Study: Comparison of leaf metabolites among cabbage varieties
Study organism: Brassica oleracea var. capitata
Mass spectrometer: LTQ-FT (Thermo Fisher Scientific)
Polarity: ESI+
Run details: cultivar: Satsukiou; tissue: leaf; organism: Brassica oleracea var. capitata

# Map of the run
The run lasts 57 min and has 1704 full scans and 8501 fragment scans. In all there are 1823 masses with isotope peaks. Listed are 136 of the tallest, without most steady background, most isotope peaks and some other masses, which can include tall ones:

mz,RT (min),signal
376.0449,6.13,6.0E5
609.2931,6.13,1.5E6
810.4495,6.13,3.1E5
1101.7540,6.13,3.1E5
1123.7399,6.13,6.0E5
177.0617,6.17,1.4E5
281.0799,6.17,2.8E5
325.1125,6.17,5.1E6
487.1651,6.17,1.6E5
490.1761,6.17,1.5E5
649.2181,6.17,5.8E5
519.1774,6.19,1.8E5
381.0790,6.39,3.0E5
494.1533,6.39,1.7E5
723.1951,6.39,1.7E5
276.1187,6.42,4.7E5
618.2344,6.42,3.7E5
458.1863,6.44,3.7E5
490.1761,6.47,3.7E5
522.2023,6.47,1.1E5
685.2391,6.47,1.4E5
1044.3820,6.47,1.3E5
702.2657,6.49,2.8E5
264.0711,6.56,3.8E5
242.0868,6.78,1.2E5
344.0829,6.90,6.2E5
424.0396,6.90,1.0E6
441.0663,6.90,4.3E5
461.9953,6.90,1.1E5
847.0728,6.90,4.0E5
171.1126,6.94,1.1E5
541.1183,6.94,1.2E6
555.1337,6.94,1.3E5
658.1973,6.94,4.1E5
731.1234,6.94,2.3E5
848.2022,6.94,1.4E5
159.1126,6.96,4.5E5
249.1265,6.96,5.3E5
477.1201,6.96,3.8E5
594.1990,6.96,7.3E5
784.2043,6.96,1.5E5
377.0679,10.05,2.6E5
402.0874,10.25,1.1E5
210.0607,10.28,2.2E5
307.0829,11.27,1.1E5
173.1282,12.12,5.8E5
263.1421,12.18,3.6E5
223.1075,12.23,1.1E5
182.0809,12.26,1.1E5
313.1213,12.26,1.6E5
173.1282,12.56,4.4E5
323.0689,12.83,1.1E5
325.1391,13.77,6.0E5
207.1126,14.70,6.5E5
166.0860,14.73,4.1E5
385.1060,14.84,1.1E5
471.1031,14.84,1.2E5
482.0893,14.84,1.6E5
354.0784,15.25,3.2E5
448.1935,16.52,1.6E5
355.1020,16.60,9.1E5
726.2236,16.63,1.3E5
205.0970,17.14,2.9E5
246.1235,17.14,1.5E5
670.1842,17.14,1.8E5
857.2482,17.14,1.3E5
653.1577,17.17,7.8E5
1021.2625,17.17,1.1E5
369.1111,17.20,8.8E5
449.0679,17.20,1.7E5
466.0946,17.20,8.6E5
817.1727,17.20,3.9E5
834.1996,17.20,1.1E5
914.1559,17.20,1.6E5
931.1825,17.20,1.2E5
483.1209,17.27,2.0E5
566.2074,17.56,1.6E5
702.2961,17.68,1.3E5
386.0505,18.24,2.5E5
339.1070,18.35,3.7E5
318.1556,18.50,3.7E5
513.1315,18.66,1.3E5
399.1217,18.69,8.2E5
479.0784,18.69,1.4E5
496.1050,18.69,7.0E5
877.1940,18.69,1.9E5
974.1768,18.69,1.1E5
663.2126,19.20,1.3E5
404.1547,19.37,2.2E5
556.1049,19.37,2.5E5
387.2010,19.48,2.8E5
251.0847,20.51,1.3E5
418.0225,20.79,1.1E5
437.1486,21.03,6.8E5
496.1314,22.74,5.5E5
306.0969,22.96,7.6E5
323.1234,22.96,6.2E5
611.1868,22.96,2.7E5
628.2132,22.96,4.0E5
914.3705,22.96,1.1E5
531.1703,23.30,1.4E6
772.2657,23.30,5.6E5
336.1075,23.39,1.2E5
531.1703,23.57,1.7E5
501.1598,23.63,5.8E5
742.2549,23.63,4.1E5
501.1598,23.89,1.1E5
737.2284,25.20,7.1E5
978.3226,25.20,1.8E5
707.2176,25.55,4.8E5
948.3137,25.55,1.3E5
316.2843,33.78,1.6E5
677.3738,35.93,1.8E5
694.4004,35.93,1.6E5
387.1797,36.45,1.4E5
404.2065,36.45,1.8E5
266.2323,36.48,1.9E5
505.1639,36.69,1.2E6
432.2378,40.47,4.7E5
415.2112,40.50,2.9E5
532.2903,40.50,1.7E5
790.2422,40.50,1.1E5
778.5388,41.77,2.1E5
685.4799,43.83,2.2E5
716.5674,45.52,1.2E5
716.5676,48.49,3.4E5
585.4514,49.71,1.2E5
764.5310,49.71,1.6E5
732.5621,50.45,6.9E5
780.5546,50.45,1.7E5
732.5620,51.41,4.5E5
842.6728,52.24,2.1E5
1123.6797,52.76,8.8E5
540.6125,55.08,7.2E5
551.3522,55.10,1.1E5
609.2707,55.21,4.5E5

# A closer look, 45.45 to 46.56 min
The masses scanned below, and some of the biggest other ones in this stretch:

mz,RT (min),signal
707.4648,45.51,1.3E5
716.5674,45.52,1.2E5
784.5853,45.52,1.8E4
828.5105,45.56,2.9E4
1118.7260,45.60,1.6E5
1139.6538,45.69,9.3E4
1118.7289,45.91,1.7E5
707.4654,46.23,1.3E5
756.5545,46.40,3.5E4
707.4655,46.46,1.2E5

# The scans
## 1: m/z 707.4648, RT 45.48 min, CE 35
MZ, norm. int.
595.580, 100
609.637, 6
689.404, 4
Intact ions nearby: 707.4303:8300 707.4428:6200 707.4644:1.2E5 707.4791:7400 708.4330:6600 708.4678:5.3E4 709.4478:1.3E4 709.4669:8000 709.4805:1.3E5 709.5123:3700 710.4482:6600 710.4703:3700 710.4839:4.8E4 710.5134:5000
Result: Ion formula probably C38H69NaO8P+. This ion alone may not settle the call. Much of the strong signal is not assigned to this ion.

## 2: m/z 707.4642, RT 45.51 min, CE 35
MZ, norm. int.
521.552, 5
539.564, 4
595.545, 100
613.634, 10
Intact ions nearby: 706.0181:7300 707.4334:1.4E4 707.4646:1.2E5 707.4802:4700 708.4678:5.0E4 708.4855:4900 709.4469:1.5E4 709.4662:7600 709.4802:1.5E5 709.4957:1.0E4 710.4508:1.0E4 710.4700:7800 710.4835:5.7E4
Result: Ion formula probably C38H69NaO8P+. This ion alone may not settle the call. Much of the strong signal is not assigned to this ion.

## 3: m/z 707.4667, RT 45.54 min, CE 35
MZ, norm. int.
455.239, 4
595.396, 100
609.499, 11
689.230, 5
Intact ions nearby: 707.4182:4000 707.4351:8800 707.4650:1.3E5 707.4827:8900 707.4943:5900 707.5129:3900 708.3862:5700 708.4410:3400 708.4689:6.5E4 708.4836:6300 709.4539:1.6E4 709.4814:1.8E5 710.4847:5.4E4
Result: Ion formula probably C38H69NaO8P+. This ion alone may not settle the call.

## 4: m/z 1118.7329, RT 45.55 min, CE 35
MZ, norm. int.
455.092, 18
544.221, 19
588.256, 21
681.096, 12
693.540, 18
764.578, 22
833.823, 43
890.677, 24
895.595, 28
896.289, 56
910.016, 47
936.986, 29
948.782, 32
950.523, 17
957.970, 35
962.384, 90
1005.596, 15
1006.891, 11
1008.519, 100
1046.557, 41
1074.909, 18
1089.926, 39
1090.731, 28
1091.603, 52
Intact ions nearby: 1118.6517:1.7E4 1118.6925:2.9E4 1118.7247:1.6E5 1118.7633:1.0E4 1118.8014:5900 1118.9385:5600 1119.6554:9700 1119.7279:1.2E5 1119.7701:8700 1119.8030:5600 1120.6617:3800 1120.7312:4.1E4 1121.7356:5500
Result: Ion formula probably C60H96N9O11+. This ion alone may not settle the call. Much of the strong signal is not assigned to this ion.

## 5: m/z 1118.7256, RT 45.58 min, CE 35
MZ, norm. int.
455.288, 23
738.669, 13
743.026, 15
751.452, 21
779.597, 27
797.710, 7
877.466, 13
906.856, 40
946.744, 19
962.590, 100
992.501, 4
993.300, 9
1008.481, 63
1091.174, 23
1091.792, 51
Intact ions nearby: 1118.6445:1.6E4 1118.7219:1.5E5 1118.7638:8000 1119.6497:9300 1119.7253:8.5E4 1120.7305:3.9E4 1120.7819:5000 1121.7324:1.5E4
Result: Ion formula probably C60H96N9O11+. This ion alone may not settle the call.

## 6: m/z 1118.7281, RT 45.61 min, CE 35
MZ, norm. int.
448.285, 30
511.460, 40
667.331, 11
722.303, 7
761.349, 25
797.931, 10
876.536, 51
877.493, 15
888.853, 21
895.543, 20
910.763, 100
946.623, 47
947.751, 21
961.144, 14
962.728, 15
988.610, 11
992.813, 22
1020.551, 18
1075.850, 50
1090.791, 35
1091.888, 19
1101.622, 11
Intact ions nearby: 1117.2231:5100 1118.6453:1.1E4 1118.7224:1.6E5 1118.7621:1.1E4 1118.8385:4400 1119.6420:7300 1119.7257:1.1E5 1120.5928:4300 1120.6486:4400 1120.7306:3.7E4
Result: Ion formula probably C60H96N9O11+. This ion alone may not settle the call.
Assigned peaks: 910.763 = C57H96N7O2+; 877.493 = C48H69N4O11+; 761.349 = C39H49N6O10+; 722.303 = C36H44N5O11+

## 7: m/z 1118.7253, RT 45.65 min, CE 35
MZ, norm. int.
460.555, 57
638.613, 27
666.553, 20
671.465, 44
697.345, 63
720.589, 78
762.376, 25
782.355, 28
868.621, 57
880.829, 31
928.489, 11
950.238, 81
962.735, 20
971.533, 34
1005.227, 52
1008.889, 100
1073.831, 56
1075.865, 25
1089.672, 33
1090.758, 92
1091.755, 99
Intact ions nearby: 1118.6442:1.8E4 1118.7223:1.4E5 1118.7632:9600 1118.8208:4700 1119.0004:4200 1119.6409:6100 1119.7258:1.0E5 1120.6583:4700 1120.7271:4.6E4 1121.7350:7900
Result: Ion formula probably C60H96N9O11+. This ion alone may not settle the call. Much of the strong signal is not assigned to this ion.

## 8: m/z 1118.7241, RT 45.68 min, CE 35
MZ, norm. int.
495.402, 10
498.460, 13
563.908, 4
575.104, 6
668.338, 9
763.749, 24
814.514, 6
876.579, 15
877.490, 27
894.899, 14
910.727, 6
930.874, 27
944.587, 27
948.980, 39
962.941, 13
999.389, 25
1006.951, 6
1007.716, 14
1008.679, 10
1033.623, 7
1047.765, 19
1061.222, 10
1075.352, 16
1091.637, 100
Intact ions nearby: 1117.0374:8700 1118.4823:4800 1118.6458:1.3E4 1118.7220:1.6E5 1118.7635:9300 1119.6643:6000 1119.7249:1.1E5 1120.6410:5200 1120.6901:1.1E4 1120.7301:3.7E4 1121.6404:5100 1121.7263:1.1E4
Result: Ion formula probably C60H96N9O11+. This ion alone may not settle the call. Much of the strong signal is not assigned to this ion.

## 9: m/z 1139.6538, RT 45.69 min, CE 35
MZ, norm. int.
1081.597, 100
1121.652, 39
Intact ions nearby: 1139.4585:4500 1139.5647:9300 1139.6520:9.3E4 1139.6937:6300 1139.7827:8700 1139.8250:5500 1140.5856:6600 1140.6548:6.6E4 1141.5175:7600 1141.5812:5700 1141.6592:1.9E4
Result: Likely Aureobasidin A, CCC(C)C1NC(=O)C2CCCN2C(=O)C(Cc2ccccc2)N(C)C(=O)C(Cc2ccccc2)NC(=O)C(C(C)C)N(C)C(=O)C(C(C)CC)OC(=O)C(C(C)(C)O)N(C)C(=O)C(CC(C)C)NC(=O)C(C(C)C)N(C)C1=O or a close isomer (C60H92N8O11, [M+K]+). This ion alone may not settle the call.
Assigned peaks: 1121.652 = C60H90KN8O10+ (H2O lost); 1081.597 = C58H86KN6O11+ (C2H6N2 lost)

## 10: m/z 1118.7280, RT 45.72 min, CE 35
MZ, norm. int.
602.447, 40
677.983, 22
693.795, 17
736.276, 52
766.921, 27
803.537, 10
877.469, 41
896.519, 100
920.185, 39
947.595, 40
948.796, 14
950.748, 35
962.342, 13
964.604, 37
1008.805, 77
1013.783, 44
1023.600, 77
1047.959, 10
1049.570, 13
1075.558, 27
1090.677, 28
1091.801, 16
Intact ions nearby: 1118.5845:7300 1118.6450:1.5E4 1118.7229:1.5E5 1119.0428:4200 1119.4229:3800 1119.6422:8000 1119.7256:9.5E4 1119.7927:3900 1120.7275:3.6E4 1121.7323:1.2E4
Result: Ion formula probably C60H96N9O11+. This ion alone may not settle the call. Much of the strong signal is not assigned to this ion.

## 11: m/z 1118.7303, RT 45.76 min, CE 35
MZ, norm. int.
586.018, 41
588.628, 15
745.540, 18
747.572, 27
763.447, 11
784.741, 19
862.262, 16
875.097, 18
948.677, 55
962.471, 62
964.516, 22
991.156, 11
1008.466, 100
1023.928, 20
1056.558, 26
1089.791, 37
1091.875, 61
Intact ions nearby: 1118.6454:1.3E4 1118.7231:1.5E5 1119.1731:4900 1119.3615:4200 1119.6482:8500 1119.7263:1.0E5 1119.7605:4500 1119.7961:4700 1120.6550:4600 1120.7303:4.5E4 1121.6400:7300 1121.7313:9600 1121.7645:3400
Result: Ion formula probably C60H96N9O11+. This ion alone may not settle the call. Much of the strong signal is not assigned to this ion.

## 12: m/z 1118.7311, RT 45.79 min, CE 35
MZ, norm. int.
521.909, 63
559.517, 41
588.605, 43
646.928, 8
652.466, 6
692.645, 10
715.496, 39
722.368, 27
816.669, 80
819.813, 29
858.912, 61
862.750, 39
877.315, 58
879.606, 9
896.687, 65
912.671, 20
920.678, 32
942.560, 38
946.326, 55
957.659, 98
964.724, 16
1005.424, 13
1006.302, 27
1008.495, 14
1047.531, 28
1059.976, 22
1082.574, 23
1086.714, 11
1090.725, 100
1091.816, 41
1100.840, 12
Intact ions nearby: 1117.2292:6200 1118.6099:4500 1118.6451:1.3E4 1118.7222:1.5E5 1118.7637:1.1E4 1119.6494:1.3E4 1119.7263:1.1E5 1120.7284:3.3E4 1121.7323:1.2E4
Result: Ion formula probably C60H96N9O11+. This ion alone may not settle the call.

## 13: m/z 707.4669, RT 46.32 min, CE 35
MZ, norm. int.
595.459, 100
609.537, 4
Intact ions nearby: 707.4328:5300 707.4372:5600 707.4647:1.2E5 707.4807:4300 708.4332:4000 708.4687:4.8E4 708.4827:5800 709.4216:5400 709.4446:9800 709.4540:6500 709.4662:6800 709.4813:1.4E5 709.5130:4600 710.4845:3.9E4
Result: A weak lead: PA 35:3, C38H69O8P, [M+Na]+. This ion alone may not settle the call.

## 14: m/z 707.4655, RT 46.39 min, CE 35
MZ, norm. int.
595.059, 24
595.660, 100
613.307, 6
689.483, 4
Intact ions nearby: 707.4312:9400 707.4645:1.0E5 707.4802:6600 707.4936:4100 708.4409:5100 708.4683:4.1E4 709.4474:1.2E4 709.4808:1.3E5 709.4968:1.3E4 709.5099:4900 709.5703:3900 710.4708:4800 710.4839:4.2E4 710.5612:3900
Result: Ion formula probably C38H69NaO8P+. This ion alone may not settle the call. Much of the strong signal is not assigned to this ion.

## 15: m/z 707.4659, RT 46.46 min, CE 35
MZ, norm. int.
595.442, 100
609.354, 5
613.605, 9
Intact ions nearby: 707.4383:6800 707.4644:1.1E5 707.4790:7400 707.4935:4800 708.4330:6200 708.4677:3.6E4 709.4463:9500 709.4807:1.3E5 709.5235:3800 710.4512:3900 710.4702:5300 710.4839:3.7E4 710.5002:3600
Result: A weak lead: PA 35:3, C38H69O8P, [M+Na]+. This ion alone may not settle the call.
Assigned peaks: 609.354 = C31H55NaO8P+ (C7H14 lost); 595.442 = C33H65NaO5P+

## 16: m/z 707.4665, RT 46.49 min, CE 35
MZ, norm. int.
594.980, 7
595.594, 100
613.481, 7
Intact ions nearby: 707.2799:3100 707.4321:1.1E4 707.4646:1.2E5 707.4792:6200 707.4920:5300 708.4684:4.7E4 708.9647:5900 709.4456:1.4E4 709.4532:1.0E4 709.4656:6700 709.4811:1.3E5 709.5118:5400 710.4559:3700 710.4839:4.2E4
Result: Ion formula probably C38H69NaO8P+. This ion alone may not settle the call. Much of the strong signal is not assigned to this ion.

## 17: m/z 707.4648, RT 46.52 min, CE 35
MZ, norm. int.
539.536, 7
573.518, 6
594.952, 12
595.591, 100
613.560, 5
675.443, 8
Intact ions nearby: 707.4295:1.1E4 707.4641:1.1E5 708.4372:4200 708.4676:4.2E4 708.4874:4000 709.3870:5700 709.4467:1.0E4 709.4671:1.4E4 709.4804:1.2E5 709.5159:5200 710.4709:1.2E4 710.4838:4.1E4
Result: Ion formula probably C38H69NaO8P+. This ion alone may not settle the call. Much of the strong signal is not assigned to this ion.

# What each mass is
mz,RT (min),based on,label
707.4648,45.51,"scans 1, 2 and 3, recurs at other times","tentatively C38H69NaO8P+ (the spectrum may be mixed) (perhaps background, or a peak's tail)"
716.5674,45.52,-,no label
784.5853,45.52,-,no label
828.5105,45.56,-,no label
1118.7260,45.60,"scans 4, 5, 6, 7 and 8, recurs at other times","tentatively C60H96N9O11+ (the spectrum may be mixed) (perhaps background, or a peak's tail)"
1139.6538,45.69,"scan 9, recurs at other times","likely Aureobasidin A or an isomer, C60H92N8O11 [M+K]+ (perhaps background, or a peak's tail)"
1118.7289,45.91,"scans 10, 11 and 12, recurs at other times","tentatively C60H96N9O11+ (the spectrum may be mixed) (perhaps background, or a peak's tail)"
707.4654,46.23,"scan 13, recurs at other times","tentatively PA 35:3, C38H69O8P [M+Na]+ (perhaps background, or a peak's tail)"
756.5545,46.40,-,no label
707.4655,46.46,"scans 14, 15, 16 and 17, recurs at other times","tentatively PA 35:3, C38H69O8P [M+Na]+ (perhaps background, or a peak's tail)"